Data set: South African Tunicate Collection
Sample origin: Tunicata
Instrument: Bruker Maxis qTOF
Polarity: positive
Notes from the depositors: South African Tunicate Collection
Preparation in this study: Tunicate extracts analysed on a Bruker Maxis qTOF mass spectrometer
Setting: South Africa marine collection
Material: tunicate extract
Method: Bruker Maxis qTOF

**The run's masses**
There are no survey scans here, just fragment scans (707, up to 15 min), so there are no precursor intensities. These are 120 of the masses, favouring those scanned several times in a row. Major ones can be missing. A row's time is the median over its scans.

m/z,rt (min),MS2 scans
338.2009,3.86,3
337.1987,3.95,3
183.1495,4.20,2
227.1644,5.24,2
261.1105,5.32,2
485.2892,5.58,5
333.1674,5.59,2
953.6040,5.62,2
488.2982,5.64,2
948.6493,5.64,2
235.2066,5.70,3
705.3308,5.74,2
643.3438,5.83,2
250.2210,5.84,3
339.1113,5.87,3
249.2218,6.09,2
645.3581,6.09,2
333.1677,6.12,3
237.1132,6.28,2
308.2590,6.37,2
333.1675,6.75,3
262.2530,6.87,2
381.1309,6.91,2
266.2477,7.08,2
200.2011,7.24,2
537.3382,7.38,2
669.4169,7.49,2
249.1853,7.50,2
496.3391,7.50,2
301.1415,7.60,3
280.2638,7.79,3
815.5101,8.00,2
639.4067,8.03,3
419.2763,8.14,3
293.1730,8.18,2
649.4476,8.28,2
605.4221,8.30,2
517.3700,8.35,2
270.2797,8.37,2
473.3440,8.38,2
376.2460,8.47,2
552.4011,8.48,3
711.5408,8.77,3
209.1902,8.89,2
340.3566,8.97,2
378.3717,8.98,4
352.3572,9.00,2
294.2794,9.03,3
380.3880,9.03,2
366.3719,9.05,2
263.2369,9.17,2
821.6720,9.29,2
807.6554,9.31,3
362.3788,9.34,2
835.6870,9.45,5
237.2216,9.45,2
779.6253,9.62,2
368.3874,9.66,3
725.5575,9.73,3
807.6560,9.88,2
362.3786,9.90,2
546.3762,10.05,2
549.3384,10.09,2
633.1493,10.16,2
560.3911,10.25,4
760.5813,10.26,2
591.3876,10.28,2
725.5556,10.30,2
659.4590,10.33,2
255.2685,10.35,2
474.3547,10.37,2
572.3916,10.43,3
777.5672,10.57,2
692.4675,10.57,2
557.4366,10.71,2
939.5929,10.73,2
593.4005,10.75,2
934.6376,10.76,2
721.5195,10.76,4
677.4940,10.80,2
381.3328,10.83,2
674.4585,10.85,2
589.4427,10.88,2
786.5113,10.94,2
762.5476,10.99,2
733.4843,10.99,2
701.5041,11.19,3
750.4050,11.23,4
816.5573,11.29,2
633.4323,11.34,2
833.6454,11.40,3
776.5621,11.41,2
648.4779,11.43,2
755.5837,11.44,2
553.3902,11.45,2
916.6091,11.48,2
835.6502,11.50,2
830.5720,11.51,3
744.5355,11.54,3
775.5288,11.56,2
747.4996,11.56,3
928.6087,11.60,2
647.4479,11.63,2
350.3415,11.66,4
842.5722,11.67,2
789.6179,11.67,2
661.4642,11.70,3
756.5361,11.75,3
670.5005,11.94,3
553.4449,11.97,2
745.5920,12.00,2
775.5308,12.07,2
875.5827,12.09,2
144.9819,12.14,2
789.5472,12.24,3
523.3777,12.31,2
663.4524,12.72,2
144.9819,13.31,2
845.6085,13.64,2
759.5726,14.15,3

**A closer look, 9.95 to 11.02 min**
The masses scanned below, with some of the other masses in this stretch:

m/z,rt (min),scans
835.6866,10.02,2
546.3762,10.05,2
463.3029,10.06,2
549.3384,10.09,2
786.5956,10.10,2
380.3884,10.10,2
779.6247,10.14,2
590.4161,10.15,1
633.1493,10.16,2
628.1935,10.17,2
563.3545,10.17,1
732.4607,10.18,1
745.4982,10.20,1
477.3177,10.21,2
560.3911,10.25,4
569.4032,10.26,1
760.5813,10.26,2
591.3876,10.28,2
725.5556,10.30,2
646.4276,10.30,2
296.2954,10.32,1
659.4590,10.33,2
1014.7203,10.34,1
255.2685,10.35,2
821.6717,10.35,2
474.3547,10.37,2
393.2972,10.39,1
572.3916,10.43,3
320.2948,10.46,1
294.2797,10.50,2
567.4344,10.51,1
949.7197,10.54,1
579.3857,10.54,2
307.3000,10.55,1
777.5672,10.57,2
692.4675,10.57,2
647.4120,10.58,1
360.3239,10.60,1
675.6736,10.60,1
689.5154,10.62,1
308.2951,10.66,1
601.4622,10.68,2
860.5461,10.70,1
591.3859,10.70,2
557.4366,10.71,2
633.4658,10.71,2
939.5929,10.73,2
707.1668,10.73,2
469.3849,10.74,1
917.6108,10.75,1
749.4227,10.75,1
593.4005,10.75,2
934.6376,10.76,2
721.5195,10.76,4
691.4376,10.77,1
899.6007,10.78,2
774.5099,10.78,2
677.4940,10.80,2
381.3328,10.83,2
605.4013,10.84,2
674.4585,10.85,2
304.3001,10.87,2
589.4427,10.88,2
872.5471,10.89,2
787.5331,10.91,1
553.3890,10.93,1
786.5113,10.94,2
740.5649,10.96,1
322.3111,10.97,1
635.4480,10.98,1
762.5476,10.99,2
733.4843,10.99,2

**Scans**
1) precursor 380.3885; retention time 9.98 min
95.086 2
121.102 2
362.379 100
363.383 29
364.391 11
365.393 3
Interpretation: C25H50NO+; most likely C25H49NO as [M+H]+. No structure assigned.
Annotated peaks:
- m/z 362.379 C25H48N+

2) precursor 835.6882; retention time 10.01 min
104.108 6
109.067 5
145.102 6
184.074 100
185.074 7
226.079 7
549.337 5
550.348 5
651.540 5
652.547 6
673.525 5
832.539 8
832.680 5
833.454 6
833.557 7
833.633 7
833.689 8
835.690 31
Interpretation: Best ion formula, uncertain: C46H96N2O8P+.
Annotated peaks:
- m/z 835.690 precursor
- m/z 651.540 C35H76N2O6P+
- m/z 184.074 C5H15NO4P+
- m/z 145.102 C11H13+
- m/z 104.108 C5H14NO+

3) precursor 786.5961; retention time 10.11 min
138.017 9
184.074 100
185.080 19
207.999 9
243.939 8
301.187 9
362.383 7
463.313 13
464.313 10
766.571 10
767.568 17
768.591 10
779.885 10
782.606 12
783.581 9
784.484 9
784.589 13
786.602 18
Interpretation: PC 36:2, C44H84NO8P, [M+H]+; phosphatidylcholine by its class-specific fragments.
Annotated peaks:
- m/z 786.602 precursor
- m/z 768.591 C44H83NO7P+
- m/z 464.313 C23H47NO6P+
- m/z 207.999 C5H7NO6P+
- m/z 184.074 C5H15NO4P+

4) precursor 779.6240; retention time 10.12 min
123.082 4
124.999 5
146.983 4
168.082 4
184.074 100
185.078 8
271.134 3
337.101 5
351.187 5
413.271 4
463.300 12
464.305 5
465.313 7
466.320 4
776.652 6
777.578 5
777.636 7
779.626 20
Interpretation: Best ion formula, uncertain: C42H88N2O8P+. A better scan would help confirm this.
Annotated peaks:
- m/z 779.626 precursor
- m/z 465.313 C22H46N2O6P+
- m/z 184.074 C5H15NO4P+
- m/z 168.082 C12H10N+
- m/z 124.999 C4HN2O3+

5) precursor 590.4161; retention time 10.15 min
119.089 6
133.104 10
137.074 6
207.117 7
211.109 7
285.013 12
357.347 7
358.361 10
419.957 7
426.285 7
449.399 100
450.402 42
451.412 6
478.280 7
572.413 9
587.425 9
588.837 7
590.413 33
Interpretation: Best ion formula, uncertain: C31H61NO7P+. Likely class: Glycerophospholipids.
Annotated peaks:
- m/z 590.413 precursor
- m/z 572.413 C31H59NO6P+
- m/z 451.412 C29H55O3+
- m/z 449.399 C29H53O3+
- m/z 211.109 C8H20O4P+
- m/z 207.117 C16H15+

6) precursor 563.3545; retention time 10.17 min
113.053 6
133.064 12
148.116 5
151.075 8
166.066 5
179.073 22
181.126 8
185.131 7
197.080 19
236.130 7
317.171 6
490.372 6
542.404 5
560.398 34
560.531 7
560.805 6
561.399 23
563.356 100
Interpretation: Best ion formula, uncertain: C30H52NaO8+. A better scan would help confirm this.

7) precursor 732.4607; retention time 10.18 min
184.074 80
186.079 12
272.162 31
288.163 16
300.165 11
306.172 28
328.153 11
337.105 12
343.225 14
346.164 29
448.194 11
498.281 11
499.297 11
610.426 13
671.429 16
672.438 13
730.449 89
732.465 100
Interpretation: The ion is best explained as C41H67NO8P+.
Annotated peaks:
- m/z 732.465 precursor
- m/z 672.438 C39H63NO6P+
- m/z 610.426 C34H61NO6P+
- m/z 499.297 C30H44O4P+
- m/z 498.281 C29H41NO4P+
- m/z 337.105 C13H22O8P+
- m/z 306.172 C17H24NO4+
- m/z 272.162 C10H27NO5P+
- m/z 184.074 C5H15NO4P+

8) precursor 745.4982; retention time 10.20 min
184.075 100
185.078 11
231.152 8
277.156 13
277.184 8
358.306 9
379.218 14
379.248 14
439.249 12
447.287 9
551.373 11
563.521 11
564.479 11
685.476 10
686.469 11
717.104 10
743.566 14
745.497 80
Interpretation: Losses from the precursor: C2H4O2 to 685.476.

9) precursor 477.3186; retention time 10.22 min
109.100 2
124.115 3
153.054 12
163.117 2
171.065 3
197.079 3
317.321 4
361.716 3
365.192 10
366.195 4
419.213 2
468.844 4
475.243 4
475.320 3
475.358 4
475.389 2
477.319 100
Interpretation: C26H46NaO6+; most likely C26H46O6 as [M+Na]+. No structure assigned. A better scan would help confirm this.
Annotated peaks:
- m/z 477.319 precursor
- m/z 365.192 C18H30NaO6+
- m/z 197.079 C8H14NaO4+
- m/z 171.065 C8H11O4+
- m/z 153.054 C8H9O3+

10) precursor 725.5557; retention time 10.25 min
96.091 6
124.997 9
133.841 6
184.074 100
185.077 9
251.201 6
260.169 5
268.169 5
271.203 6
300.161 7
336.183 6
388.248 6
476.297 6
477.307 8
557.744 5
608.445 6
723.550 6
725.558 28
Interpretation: C41H78N2O6P+; most likely C41H77N2O6P as [M+H]+. No structure assigned.
Annotated peaks:
- m/z 725.558 precursor
- m/z 608.445 C35H63NO5P+
- m/z 477.307 C23H46N2O6P+
- m/z 300.161 C18H22NO3+
- m/z 271.203 C14H27N2O3+
- m/z 251.201 C16H27O2+
- m/z 184.074 C5H15NO4P+
- m/z 124.997 C4HN2O3+

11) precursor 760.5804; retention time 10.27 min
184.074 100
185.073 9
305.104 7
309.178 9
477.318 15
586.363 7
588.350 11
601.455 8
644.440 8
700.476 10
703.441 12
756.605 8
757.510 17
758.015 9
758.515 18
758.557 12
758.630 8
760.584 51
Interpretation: Level 3: PC 34:1 | C42H82NO8P | [M+H]+.
Annotated peaks:
- m/z 760.584 precursor
- m/z 184.074 C5H15NO4P+

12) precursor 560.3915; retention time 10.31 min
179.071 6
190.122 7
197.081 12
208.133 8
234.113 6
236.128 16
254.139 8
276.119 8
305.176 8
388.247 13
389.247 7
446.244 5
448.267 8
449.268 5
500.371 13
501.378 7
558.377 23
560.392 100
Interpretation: C31H55NNaO6+; most likely C31H55NO6 as [M+Na]+. No structure assigned.
Annotated peaks:
- m/z 560.392 precursor
- m/z 500.371 C29H51NNaO4+
- m/z 448.267 C23H39NNaO6+
- m/z 388.247 C21H35NNaO4+
- m/z 305.176 C18H25O4+
- m/z 254.139 C13H20NO4+
- m/z 234.113 C13H16NO3+
- m/z 197.081 C10H13O4+
- m/z 179.071 C10H11O3+

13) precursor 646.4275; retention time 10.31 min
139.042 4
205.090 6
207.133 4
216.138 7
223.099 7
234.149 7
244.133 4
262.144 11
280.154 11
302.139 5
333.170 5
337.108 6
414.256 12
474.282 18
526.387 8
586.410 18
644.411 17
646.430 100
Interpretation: C35H61NNaO8+; most likely C35H61NO8 as [M+Na]+. No structure assigned. A better scan would help confirm this.
Annotated peaks:
- m/z 646.430 precursor
- m/z 586.410 C33H57NNaO6+
- m/z 474.282 C25H41NNaO6+
- m/z 262.144 C15H20NO3+
- m/z 234.149 C14H20NO2+

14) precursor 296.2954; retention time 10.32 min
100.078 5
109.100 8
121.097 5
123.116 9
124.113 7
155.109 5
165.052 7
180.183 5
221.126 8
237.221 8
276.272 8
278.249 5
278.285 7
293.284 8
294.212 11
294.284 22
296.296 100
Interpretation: Losses from the precursor: H2O to 278.285. By mass alone: 124.113 C8H14N+.

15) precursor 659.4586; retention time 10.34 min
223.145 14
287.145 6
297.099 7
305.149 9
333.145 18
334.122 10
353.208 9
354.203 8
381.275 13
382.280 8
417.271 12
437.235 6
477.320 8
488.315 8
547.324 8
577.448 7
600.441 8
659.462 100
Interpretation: C36H64N2NaO7+; most likely C36H64N2O7 as [M+Na]+. No structure assigned. A better scan would help confirm this.
Annotated peaks:
- m/z 659.462 precursor
- m/z 382.280 C18H40NO7+
- m/z 354.203 C20H29NNaO3+

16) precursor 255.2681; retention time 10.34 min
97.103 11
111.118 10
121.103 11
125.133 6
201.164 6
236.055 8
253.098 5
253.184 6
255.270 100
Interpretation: Best ion formula, uncertain: C17H35O+. A better scan would help confirm this.

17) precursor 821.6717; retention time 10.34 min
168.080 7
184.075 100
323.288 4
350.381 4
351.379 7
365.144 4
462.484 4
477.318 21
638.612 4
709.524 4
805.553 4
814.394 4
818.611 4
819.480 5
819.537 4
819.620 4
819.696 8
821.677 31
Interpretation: Best ion formula, uncertain: C45H94N2O8P+.
Annotated peaks:
- m/z 821.677 precursor
- m/z 168.080 C5H15NO3P+

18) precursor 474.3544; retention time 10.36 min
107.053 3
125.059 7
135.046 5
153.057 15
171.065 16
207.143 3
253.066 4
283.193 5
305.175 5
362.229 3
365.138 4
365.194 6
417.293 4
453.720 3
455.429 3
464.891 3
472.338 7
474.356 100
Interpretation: Best ion formula, uncertain: C29H48NO4+. A better scan would help confirm this.

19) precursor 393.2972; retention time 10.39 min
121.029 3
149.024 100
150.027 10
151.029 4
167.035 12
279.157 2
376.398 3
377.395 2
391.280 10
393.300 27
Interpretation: C22H42NaO4+; most likely C22H42O4 as [M+Na]+. No structure assigned.

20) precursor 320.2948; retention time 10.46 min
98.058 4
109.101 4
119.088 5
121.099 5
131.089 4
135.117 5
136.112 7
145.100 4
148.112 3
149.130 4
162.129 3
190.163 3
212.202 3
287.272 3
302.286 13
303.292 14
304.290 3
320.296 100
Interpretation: Best ion formula, uncertain: C21H38NO+.
Annotated peaks:
- m/z 320.296 precursor
- m/z 302.286 C21H36N+
- m/z 212.202 C13H26NO+
- m/z 162.129 C11H16N+
- m/z 148.112 C10H14N+
- m/z 145.100 C11H13+
- m/z 136.112 C9H14N+
- m/z 135.117 C10H15+
- m/z 109.101 C8H13+

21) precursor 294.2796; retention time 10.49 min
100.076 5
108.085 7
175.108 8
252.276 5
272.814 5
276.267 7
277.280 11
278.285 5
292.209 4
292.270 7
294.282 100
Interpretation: Best ion formula, uncertain: C19H36NO+.

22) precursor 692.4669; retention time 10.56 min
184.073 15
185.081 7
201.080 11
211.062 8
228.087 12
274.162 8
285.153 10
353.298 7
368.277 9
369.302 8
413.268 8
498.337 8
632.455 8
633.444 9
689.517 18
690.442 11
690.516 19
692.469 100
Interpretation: Formula only (level 4): ion C39H67NO7P+; adduct uncertain.
Annotated peaks:
- m/z 692.469 precursor
- m/z 498.337 C27H49NO5P+
- m/z 369.302 C22H41O4+
- m/z 185.081 C9H13O4+
- m/z 184.073 C5H15NO4P+

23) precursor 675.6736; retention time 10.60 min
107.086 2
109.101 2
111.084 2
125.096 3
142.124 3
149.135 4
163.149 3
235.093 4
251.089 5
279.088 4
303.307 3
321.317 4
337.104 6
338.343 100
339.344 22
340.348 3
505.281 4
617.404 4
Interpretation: Composition C44H87N2O2+; not identified further. Likely class: Fatty Acyls.
Annotated peaks:
- m/z 338.343 C22H44NO+

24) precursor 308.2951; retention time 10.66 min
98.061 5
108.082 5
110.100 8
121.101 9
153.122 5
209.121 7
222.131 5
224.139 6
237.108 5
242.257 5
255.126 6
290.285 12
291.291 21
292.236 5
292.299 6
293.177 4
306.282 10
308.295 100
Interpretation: Best ion formula, uncertain: C20H38NO+.

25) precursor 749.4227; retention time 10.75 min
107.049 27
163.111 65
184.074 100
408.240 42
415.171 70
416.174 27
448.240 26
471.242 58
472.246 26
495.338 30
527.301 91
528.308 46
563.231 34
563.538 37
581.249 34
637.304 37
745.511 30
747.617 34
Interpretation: Unknown.

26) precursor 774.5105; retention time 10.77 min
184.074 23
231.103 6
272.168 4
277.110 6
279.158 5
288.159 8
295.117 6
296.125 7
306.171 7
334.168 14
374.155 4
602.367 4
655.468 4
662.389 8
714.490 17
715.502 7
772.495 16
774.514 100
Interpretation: Level 3: PC 36:8 | C44H72NO8P | [M+H]+.
Annotated peaks:
- m/z 774.514 precursor
- m/z 714.490 C42H69NO6P+
- m/z 655.468 C37H68O7P+
- m/z 334.168 C18H24NO5+
- m/z 306.171 C17H24NO4+
- m/z 296.125 C11H23NO6P+
- m/z 279.158 C16H23O4+
- m/z 231.103 C14H15O3+
- m/z 184.074 C5H15NO4P+

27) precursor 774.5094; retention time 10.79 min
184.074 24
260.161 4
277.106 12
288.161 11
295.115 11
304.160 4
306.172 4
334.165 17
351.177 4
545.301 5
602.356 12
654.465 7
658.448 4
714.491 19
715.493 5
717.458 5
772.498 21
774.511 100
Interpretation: Level 3: PC 36:8 | C44H72NO8P | [M+H]+.
Annotated peaks:
- m/z 774.511 precursor
- m/z 714.491 C42H69NO6P+
- m/z 654.465 C40H65NO4P+
- m/z 545.301 C31H46O6P+
- m/z 351.177 C26H23O+
- m/z 306.172 C17H24NO4+
- m/z 295.115 C22H15O+
- m/z 288.161 C17H22NO3+
- m/z 184.074 C5H15NO4P+

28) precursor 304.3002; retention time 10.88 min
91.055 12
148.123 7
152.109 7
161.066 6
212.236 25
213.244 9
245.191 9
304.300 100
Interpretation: Composition C21H38N+; not identified further.
Annotated peaks:
- m/z 304.300 precursor
- m/z 212.236 C14H30N+
- m/z 91.055 C7H7+

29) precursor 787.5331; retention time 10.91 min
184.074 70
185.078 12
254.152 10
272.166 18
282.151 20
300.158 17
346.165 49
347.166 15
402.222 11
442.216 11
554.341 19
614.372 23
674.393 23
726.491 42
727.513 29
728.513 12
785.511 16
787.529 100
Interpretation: Losses from the precursor: C2H4O2 to 727.513.

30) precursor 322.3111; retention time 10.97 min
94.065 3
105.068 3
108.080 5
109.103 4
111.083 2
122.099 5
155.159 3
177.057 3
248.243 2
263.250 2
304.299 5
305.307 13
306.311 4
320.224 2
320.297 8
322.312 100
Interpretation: Best ion formula, uncertain: C21H40NO+.

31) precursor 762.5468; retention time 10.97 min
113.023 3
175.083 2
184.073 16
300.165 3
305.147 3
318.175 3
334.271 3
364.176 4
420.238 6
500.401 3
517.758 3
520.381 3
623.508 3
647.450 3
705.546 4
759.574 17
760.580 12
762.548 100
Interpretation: ether phosphatidylcholine; PC O-36:7; C44H76NO7P; [M+H]+.
Annotated peaks:
- m/z 762.548 precursor
- m/z 647.450 C38H64O6P+
- m/z 623.508 C41H67O4+
- m/z 520.381 C27H55NO6P+
- m/z 184.073 C5H15NO4P+
- m/z 113.023 C5H5O3+

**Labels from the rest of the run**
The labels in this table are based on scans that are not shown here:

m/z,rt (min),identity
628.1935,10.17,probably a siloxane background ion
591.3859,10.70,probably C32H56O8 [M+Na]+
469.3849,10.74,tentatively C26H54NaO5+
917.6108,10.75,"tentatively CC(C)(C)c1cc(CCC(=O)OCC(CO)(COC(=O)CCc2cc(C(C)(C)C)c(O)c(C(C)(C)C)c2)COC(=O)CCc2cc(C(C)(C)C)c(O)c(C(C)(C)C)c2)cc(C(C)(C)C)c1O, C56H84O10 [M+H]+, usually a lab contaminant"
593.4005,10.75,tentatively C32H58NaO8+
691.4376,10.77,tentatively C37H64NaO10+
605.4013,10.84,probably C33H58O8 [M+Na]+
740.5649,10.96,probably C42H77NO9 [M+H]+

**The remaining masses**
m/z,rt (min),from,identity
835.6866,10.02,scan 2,tentatively C46H96N2O8P+
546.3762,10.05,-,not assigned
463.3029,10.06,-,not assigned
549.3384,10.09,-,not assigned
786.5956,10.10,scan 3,"PC 36:2, C44H84NO8P [M+H]+"
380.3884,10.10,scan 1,probably C25H49NO [M+H]+
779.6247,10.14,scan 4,tentatively C42H88N2O8P+
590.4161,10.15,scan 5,tentatively C31H61NO7P+
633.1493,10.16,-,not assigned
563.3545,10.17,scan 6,tentatively C30H52NaO8+
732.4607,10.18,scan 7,C41H67NO8P+
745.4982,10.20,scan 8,not assigned
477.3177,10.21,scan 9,probably C26H46O6 [M+Na]+
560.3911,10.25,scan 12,probably C31H55NO6 [M+Na]+
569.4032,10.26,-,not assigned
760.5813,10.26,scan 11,"PC 34:1, C42H82NO8P [M+H]+"
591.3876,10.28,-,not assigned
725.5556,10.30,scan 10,probably C41H77N2O6P [M+H]+
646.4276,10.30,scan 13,probably C35H61NO8 [M+Na]+
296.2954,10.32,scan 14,not assigned
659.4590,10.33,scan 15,probably C36H64N2O7 [M+Na]+
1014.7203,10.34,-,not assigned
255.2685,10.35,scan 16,tentatively C17H35O+
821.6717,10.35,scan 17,tentatively C45H94N2O8P+
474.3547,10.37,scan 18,tentatively C29H48NO4+
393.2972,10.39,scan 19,probably C22H42O4 [M+Na]+
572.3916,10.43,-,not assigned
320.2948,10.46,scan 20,tentatively C21H38NO+
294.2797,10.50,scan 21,tentatively C19H36NO+
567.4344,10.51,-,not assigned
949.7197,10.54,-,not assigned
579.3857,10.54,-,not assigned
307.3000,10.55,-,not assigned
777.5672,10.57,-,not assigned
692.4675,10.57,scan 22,C39H67NO7P+
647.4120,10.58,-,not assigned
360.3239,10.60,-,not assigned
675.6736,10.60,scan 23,C44H87N2O2+
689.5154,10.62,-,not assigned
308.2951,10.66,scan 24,tentatively C20H38NO+
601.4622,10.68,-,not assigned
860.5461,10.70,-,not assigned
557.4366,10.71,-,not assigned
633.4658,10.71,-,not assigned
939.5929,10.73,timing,"probably [M+Na]+ of the molecule that gives 917.6108 (C56H84O10), usually a lab contaminant"
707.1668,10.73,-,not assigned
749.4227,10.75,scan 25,not assigned
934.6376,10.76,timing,"probably [M+NH4]+ of the molecule that gives 917.6108 (C56H84O10), usually a lab contaminant"
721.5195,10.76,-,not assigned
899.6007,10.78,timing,"probably [M+H-H2O]+ of the molecule that gives 917.6108 (C56H84O10), usually a lab contaminant"
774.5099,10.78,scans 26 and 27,"PC 36:8, C44H72NO8P [M+H]+"
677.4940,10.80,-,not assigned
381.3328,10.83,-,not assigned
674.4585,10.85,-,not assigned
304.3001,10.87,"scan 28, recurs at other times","C21H38N+ (perhaps background, or a peak's tail)"
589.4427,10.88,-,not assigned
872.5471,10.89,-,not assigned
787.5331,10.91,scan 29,not assigned
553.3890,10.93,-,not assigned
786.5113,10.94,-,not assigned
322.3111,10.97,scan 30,tentatively C21H40NO+
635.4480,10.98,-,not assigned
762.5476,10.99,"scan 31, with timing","PC O-36:7, C44H76NO7P [M+H]+, though it may just be [M+Na]+ of the molecule that gives 740.5649 (C42H77NO9)"
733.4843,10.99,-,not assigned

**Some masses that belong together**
- At 10.75 min, 4 masses probably come from one molecule, tentatively CC(C)(C)c1cc(CCC(=O)OCC(CO)(COC(=O)CCc2cc(C(C)(C)C)c(O)c(C(C)(C)C)c2)COC(=O)CCc2cc(C(C)(C)C)c(O)c(C(C)(C)C)c2)cc(C(C)(C)C)c1O (C56H84O10), usually a lab contaminant: 917.6108 [M+H]+, 939.5929 [M+Na]+, 934.6376 [M+NH4]+ and 899.6007 [M+H-H2O]+.